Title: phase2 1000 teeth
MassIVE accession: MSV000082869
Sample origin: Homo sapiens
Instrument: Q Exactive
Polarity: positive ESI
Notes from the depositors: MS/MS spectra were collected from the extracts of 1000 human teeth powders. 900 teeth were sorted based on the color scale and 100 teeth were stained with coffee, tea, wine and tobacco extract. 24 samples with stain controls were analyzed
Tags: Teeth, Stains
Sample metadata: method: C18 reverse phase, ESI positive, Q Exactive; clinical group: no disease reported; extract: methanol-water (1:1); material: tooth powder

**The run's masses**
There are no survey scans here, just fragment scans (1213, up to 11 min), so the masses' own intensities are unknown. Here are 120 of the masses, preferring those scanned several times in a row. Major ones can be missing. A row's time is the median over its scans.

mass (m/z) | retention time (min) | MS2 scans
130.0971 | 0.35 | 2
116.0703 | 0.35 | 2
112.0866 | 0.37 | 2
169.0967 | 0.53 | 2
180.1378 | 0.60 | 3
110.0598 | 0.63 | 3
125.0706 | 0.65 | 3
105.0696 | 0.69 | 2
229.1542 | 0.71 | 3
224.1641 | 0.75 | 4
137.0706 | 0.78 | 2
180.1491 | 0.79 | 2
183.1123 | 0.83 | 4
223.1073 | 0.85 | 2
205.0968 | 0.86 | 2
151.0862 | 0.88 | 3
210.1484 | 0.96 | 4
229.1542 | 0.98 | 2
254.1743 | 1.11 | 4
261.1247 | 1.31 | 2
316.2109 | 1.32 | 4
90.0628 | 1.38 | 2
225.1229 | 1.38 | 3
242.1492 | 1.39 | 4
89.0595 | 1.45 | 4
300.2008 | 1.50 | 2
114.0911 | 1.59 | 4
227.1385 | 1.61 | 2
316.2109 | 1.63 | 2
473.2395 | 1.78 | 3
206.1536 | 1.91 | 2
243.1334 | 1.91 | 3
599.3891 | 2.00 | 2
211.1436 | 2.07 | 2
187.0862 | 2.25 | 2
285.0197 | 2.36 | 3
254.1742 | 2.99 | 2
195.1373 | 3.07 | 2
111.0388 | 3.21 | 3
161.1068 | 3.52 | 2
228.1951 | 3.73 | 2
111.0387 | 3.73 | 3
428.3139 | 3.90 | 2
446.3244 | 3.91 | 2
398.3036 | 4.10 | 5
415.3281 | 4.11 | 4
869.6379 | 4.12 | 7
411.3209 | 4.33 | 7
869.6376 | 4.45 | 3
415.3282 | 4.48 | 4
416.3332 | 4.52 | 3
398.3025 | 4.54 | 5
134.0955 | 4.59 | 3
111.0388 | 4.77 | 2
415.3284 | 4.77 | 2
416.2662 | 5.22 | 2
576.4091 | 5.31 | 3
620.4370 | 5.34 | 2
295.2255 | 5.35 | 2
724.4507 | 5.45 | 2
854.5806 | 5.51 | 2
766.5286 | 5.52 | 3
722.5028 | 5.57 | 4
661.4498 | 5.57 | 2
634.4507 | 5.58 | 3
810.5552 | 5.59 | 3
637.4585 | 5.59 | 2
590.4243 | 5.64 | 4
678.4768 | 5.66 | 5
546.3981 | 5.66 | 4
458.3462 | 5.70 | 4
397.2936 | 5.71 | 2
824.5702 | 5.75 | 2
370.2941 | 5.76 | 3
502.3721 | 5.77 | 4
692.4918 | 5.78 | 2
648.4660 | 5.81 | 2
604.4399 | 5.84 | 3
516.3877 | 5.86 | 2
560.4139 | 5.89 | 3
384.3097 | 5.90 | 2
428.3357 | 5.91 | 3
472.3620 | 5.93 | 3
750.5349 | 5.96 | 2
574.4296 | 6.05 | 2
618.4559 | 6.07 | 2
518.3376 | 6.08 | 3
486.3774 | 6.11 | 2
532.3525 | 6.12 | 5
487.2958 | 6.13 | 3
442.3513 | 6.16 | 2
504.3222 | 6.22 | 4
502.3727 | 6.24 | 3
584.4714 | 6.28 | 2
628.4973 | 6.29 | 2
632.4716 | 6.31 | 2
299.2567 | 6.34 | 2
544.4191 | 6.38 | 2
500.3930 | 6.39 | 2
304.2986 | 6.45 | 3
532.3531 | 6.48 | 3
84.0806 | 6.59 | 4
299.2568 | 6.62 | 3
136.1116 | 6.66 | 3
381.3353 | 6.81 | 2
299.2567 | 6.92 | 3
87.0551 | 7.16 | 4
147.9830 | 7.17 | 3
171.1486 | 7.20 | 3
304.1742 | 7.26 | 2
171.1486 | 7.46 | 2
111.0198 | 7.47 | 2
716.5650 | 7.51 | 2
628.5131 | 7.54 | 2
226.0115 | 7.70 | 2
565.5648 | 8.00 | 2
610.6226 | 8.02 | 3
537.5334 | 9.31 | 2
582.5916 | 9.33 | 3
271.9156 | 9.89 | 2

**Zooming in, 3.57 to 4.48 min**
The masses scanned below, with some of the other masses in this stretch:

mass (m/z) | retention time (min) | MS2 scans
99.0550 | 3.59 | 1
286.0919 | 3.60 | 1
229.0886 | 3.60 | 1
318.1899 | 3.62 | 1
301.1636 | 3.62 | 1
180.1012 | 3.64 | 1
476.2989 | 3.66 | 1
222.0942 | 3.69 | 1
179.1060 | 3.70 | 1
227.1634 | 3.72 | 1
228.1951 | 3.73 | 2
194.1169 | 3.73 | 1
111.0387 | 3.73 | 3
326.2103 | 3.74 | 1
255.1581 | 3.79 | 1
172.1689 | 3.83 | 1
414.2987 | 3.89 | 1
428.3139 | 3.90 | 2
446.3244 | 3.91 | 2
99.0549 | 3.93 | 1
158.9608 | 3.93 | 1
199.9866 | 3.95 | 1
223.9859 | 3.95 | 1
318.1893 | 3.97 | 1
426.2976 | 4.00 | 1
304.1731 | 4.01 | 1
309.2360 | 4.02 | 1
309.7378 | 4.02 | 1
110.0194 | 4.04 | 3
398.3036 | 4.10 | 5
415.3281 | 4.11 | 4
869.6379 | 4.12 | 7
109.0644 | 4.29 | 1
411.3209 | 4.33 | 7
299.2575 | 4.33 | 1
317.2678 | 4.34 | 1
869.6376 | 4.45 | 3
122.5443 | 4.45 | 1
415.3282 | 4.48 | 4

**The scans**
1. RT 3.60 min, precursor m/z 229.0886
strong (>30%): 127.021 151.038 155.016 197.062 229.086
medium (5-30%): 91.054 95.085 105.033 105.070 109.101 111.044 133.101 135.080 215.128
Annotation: C11H17O3S+; most likely C11H16O3S as [M+H]+. No structure assigned. Confidence 0.92.
Assigned peaks:
  229.086 = precursor
  197.062 = C10H13O2S+ loss of CH4O
  155.016 = C7H7O2S+ loss of C4H10O
  151.038 = C8H7O3+
  135.080 = C9H11O+ loss of C2H6O2S
  133.101 = C10H13+ loss of CH4O3S
  127.021 = C6H7OS+
  111.044 = C6H7O2+
  109.101 = C8H13+
  105.070 = C8H9+
  105.033 = C7H5O+
  95.085 = C7H11+
  91.054 = C7H7+

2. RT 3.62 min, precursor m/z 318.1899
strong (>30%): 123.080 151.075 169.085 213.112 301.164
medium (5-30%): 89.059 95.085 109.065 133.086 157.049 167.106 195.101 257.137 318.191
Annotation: C15H28NO6+; most likely C15H24O6 as [M+NH4]+. No structure assigned. Confidence 0.86.
Assigned peaks:
  318.191 = precursor
  301.164 = C15H25O6+ loss of NH3
  257.137 = C13H21O5+ loss of C2H7NO
  213.112 = C11H17O4+
  169.085 = C9H13O3+
  167.106 = C10H15O2+
  157.049 = C7H9O4+
  151.075 = C9H11O2+
  133.086 = C6H13O3+
  123.080 = C8H11O+
  109.065 = C7H9O+
  95.085 = C7H11+
  89.059 = C4H9O2+

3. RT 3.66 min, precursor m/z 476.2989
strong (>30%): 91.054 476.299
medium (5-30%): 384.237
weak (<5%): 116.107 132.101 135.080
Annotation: Tentative composition C27H42NO6+. Confidence 0.76.
Assigned peaks:
  476.299 = precursor
  384.237 = C20H34NO6+ loss of C7H8
  135.080 = C9H11O+
  132.101 = C6H14NO2+
  116.107 = C6H14NO+
  91.054 = C7H7+

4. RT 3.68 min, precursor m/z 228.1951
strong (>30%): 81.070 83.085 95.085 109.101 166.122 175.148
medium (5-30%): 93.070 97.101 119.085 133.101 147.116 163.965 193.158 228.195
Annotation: The ion is C13H26NO2+. Confidence 1.00.
Assigned peaks:
  228.195 = precursor
  193.158 = C13H21O+ loss of H2O + NH3
  175.148 = C13H19+ loss of 2 H2O + NH3
  166.122 = C10H16NO+
  147.116 = C11H15+
  133.101 = C10H13+
  119.085 = C9H11+
  109.101 = C8H13+
  97.101 = C7H13+
  95.085 = C7H11+
  93.070 = C7H9+
  83.085 = C6H11+
  81.070 = C6H9+

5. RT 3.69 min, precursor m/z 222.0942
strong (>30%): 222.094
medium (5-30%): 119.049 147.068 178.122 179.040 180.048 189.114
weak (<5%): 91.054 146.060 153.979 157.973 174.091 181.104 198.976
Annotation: C12H16NOS+; most likely C12H15NOS as [M+H]+. No structure assigned. Confidence 0.95.
Assigned peaks:
  222.094 = precursor
  189.114 = C12H15NO+•
  180.048 = C9H10NOS+ loss of C3H6
  179.040 = C9H9NOS+•
  178.122 = C11H16NO+ loss of CS
  174.091 = C11H12NO+ loss of CH4S
  147.068 = C9H9NO+•
  146.060 = C9H8NO+ loss of C3H8S
  119.049 = C8H7O+
  91.054 = C7H7+

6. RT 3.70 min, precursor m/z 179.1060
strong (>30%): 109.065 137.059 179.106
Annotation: The ion is C11H15O2+. Confidence 1.00.
Assigned peaks:
  179.106 = precursor
  137.059 = C8H9O2+ loss of C3H6
  109.065 = C7H9O+ loss of C4H6O

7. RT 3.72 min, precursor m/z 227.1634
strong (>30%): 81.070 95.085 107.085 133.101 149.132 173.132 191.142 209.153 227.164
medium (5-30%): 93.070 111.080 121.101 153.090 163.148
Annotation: The ion is C13H23O3+. Confidence 1.00.
Assigned peaks:
  227.164 = precursor
  209.153 = C13H21O2+ loss of H2O
  191.142 = C13H19O+ loss of 2 H2O
  173.132 = C13H17+ loss of 3 H2O
  163.148 = C12H19+ loss of CH2O2 + H2O
  153.090 = C9H13O2+ loss of C4H10O
  149.132 = C11H17+ loss of C2H6O3
  133.101 = C10H13+
  121.101 = C9H13+
  111.080 = C7H11O+
  107.085 = C8H11+
  95.085 = C7H11+
  93.070 = C7H9+
  81.070 = C6H9+

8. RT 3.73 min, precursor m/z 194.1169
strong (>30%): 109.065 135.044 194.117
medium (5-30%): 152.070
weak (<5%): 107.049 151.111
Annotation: The ion is C11H16NO2+. Confidence 0.99.
Assigned peaks:
  194.117 = precursor
  152.070 = C8H10NO2+ loss of C3H6
  151.111 = C10H15O+ loss of HNCO
  135.044 = C8H7O2+ loss of C3H9N
  109.065 = C7H9O+ loss of C4H7NO
  107.049 = C7H7O+ loss of C4H9NO

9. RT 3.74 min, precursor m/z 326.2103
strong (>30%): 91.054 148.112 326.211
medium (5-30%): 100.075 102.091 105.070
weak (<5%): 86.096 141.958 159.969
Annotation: C21H28NO2+; most likely C21H27NO2 as [M+H]+. No structure assigned. Confidence 0.74.
Assigned peaks:
  326.211 = precursor
  148.112 = C10H14N+
  105.070 = C8H9+
  102.091 = C5H12NO+
  100.075 = C5H10NO+
  91.054 = C7H7+
  86.096 = C5H12N+
Candidates for C21H27NO2 [M+H]+, with the chance of each:
  CCN(Cc1ccccc1)CC(O)COc1ccc2c(c1)CCC2: 0.13
  1-[benzyl(ethyl)amino]-3-(2-prop-2-enylphenoxy)propan-2-ol, C=CCc1ccccc1OCC(O)CN(CC)Cc1ccccc1: 0.06
  none of these: 0.81

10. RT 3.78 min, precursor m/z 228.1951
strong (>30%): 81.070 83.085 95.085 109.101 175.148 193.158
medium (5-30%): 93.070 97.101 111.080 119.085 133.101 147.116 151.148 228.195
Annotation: The ion is C13H26NO2+. Confidence 1.00.
Assigned peaks:
  228.195 = precursor
  193.158 = C13H21O+ loss of H2O + NH3
  175.148 = C13H19+ loss of 2 H2O + NH3
  151.148 = C11H19+ loss of C2H7NO2
  147.116 = C11H15+
  133.101 = C10H13+
  119.085 = C9H11+
  111.080 = C7H11O+
  109.101 = C8H13+
  97.101 = C7H13+
  95.085 = C7H11+
  93.070 = C7H9+
  83.085 = C6H11+
  81.070 = C6H9+

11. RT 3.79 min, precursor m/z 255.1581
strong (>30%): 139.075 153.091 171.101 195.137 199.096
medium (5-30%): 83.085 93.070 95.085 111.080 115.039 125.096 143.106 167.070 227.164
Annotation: The ion is C14H23O4+. Confidence 0.93.
Assigned peaks:
  227.164 = C13H23O3+ loss of CO
  199.096 = C10H15O4+ loss of C4H8
  195.137 = C12H19O2+ loss of C2H4O2
  171.101 = C9H15O3+ loss of C5H8O
  167.070 = C9H11O3+ loss of C5H12O
  153.091 = C9H13O2+
  143.106 = C8H15O2+
  139.075 = C8H11O2+
  125.096 = C8H13O+
  115.039 = C5H7O3+
  111.080 = C7H11O+
  95.085 = C7H11+
  93.070 = C7H9+
  83.085 = C6H11+

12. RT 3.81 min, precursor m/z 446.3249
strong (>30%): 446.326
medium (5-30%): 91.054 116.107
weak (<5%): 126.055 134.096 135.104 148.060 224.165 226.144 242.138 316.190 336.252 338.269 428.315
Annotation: The ion is C27H44NO4+. Confidence 0.95.
Assigned peaks:
  446.326 = precursor
  428.315 = C27H42NO3+ loss of H2O
  338.269 = C20H36NO3+
  336.252 = C20H34NO3+
  316.190 = C19H26NO3+
  242.138 = C12H20NO4+
  226.144 = C12H20NO3+
  148.060 = C5H10NO4+
  135.104 = C9H13N+•
  134.096 = C9H12N+
  126.055 = C6H8NO2+
  116.107 = C6H14NO+
  91.054 = C7H7+

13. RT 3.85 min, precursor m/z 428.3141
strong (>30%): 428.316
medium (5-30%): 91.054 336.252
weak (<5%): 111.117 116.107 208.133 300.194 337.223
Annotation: The ion is C27H42NO3+. Confidence 1.00. Class: Benzene and substituted derivatives.
Assigned peaks:
  428.316 = precursor
  336.252 = C20H34NO3+ loss of C7H8
  300.194 = C19H26NO2+
  208.133 = C12H18NO2+
  116.107 = C6H14NO+
  111.117 = C8H15+
  91.054 = C7H7+

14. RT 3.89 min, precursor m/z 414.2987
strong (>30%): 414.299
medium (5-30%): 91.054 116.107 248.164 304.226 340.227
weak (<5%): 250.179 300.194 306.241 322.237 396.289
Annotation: The ion is C26H40NO3+. Confidence 1.00.
Assigned peaks:
  414.299 = precursor
  396.289 = C26H38NO2+ loss of H2O
  340.227 = C22H30NO2+ loss of C4H10O
  322.237 = C19H32NO3+ loss of C7H8
  306.241 = C19H32NO2+
  304.226 = C19H30NO2+
  300.194 = C19H26NO2+
  250.179 = C15H24NO2+
  248.164 = C15H22NO2+
  116.107 = C6H14NO+
  91.054 = C7H7+

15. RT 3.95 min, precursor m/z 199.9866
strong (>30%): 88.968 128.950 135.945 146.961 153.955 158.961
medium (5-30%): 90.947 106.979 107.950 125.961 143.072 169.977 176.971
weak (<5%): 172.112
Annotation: Likely inorganic or metal-containing ion. Confidence 0.80.

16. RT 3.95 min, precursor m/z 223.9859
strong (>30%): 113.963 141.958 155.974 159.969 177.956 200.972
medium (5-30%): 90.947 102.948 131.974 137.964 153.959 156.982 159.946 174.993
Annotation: Likely inorganic or metal-containing ion. Confidence 0.80.

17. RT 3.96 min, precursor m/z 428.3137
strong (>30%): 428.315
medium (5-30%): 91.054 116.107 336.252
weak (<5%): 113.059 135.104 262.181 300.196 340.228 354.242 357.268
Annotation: The ion is C27H42NO3+. Confidence 1.00.
Assigned peaks:
  428.315 = precursor
  354.242 = C23H32NO2+ loss of C4H10O
  336.252 = C20H34NO3+ loss of C7H8
  300.196 = C19H26NO2+
  116.107 = C6H14NO+
  113.059 = C6H9O2+
  91.054 = C7H7+

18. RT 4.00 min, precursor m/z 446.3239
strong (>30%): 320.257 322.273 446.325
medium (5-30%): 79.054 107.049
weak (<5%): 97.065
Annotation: The ion is C27H44NO4+. Confidence 1.00.
Assigned peaks:
  446.325 = precursor
  322.273 = C20H36NO2+
  320.257 = C20H34NO2+
  107.049 = C7H7O+
  97.065 = C6H9O+
  79.054 = C6H7+

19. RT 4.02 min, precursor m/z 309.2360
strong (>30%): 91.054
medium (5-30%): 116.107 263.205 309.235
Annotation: Fragments with one fitting formula: 91.054 C7H7+. Often a marker: 91.054 (benzyl or tropylium); isomers are possible. Candidate ion formulas, none certain: C14H33N2O5+, score 0.12.

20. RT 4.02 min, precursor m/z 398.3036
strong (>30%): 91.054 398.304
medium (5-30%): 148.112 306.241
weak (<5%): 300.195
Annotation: The ion is C26H40NO2+. Confidence 0.97. Class: Benzene and substituted derivatives. This scan alone may not settle the call.
Assigned peaks:
  398.304 = precursor
  306.241 = C19H32NO2+ loss of C7H8
  300.195 = C19H26NO2+ loss of C7H14
  148.112 = C10H14N+
  91.054 = C7H7+

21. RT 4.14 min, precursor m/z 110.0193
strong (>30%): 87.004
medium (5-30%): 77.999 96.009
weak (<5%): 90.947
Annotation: Likely inorganic or metal-containing ion. This scan alone may not settle the call. Confidence 0.90.

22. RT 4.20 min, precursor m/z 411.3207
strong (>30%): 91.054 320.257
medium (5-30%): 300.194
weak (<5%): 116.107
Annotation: Precursor loses C3H9NO2 to 320.257. Candidate ion formulas, none certain: C23H43N2O4+, score 0.82. Top candidate: [M+H]+ of C23H42N2O4. Under C23H43N2O4+: peaks explained: 320.257 C20H34NO2+, 116.107 C6H14NO+, 91.054 C7H7+.

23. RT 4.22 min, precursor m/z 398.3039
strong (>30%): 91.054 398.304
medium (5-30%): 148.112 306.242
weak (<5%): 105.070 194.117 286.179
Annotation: The ion is C26H40NO2+. Confidence 0.97. Class: Benzene and substituted derivatives. This scan alone may not settle the call.
Assigned peaks:
  398.304 = precursor
  306.242 = C19H32NO2+ loss of C7H8
  286.179 = C18H24NO2+
  194.117 = C11H16NO2+
  148.112 = C10H14N+
  105.070 = C8H9+
  91.054 = C7H7+

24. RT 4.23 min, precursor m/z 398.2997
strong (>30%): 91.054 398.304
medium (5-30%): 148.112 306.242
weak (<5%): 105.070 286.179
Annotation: Candidate ion formulas, none certain: C21H40N3O4+, score 0.81. Top candidate: [M+H]+ of C21H39N3O4. Under C21H40N3O4+: assigned ions: 306.242 C19H32NO2+, 148.112 C10H14N+, 105.070 C8H9+, 91.054 C7H7+.

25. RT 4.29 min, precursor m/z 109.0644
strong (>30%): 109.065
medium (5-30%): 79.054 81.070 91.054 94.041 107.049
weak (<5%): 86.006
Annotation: C7H9O+; most likely C7H8O as [M+H]+. No structure assigned. Confidence 1.00.
Assigned peaks:
  109.065 = precursor
  94.041 = C6H6O+•
  91.054 = C7H7+ loss of H2O
  81.070 = C6H9+ loss of CO
  79.054 = C6H7+ loss of CH2O
Candidates for C7H8O [M+H]+, with the chance of each:
  O-Cresol, Cc1ccccc1O: 0.33
  p-cresol, Cc1ccc(O)cc1: 0.06
  Cc1cccc(O)c1: 0.04
  none of these: 0.57

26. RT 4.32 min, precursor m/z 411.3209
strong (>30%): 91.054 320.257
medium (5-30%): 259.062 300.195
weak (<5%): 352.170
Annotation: Precursor loses C3H9NO2 to 320.257. Fragments with one fitting formula: 91.054 C7H7+. Often a marker: 91.054 (benzyl or tropylium); isomers are possible. Candidate ion formulas, none certain: C23H43N2O4+, score 0.50.

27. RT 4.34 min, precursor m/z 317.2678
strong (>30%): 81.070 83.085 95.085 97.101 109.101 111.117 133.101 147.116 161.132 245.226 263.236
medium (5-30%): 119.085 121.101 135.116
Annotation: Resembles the [M+H]+ spectrum of 8-hydroxy-8-(3-octyloxiran-2-yl)octanoic acid (CCCCCCCCC1OC1C(O)CCCCCCC(=O)O, m/z 315.2530); the precursor differs by +H2. (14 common, 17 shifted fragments) Ion C18H37O4+, neutral C18H36O4. The link is tentative.
Assigned peaks:
  263.236 = C18H31O+ loss of 3 H2O
  245.226 = C18H29+
  161.132 = C12H17+
  147.116 = C11H15+
  135.116 = C10H15+
  133.101 = C10H13+
  121.101 = C9H13+
  119.085 = C9H11+
  111.117 = C8H15+
  109.101 = C8H13+
  97.101 = C7H13+
  95.085 = C7H11+
  83.085 = C6H11+
  81.070 = C6H9+

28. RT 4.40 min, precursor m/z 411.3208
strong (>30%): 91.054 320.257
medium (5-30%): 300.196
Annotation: Precursor loses C3H9NO2 to 320.257. Candidate ion formulas, none certain: C23H43N2O4+, score 0.78. Top candidate: [M+H]+ of C23H42N2O4. Under C23H43N2O4+: fragment formulas: 320.257 C20H34NO2+, 91.054 C7H7+.

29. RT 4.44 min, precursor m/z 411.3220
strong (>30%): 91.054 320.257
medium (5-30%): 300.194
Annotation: Fragments with one fitting formula: 91.054 C7H7+. Often a marker: 91.054 (benzyl or tropylium); isomers are possible. Candidate ion formulas, none certain: C23H43N2O4+, score 0.22.

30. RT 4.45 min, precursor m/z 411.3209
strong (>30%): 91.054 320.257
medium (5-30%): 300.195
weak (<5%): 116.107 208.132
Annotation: Precursor loses C3H9NO2 to 320.257. Candidate ion formulas, none certain: C23H43N2O4+, score 0.70. Top candidate: [M+H]+ of C23H42N2O4. Under C23H43N2O4+: fragments: 320.257 C20H34NO2+, 208.132 C12H18NO2+, 116.107 C6H14NO+, 91.054 C7H7+.

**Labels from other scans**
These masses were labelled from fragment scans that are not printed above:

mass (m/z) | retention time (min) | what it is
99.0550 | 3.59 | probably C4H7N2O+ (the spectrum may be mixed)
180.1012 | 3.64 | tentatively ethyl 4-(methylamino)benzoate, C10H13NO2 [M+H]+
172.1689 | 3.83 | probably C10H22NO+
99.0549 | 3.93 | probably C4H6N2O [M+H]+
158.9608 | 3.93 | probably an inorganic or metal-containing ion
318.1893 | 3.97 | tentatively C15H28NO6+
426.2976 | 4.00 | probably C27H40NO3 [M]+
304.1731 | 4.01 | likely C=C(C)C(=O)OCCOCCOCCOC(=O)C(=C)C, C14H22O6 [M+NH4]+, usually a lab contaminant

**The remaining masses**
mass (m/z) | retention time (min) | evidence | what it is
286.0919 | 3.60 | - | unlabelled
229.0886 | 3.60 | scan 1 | probably C11H16O3S [M+H]+
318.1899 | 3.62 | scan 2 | probably C15H24O6 [M+NH4]+
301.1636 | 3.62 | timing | probably [M+H]+ of the molecule that gives 318.1899 (C15H24O6)
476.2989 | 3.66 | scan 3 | tentatively C27H42NO6+
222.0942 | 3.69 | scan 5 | probably C12H15NOS [M+H]+
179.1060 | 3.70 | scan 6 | C11H15O2+
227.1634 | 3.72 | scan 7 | C13H23O3+
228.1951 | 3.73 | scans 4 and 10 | C13H26NO2+
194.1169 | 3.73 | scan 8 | C11H16NO2+
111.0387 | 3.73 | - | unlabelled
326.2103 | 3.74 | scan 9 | probably C21H27NO2 [M+H]+
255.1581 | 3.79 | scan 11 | C14H23O4+
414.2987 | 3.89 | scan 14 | C26H40NO3+
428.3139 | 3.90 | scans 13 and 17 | C27H42NO3+
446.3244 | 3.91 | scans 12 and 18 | C27H44NO4+
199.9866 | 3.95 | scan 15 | probably an inorganic or metal-containing ion
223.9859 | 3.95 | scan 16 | probably an inorganic or metal-containing ion
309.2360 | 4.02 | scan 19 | unlabelled
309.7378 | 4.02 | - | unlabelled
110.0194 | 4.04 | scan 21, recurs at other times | probably an inorganic or metal-containing ion (perhaps background, or a peak's tail)
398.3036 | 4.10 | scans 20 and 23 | probably C26H40NO2+
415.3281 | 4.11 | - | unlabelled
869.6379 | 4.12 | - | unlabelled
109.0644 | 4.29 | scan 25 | probably C7H8O [M+H]+
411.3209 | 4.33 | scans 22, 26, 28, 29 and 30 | unlabelled
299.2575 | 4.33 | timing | probably [M+H-H2O]+ of the molecule that gives 317.2678 (C18H36O4)
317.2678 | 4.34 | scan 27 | probably C18H36O4 [M+H]+
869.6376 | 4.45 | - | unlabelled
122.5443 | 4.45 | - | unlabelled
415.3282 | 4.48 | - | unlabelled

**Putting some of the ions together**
- At 3.62 min, 2 masses probably come from one molecule, C15H24O6: 318.1899 [M+NH4]+ and 301.1636 [M+H]+.
- At 4.34 min, 2 masses probably come from one molecule, C18H36O4: 317.2678 [M+H]+ and 299.2575 [M+H-H2O]+.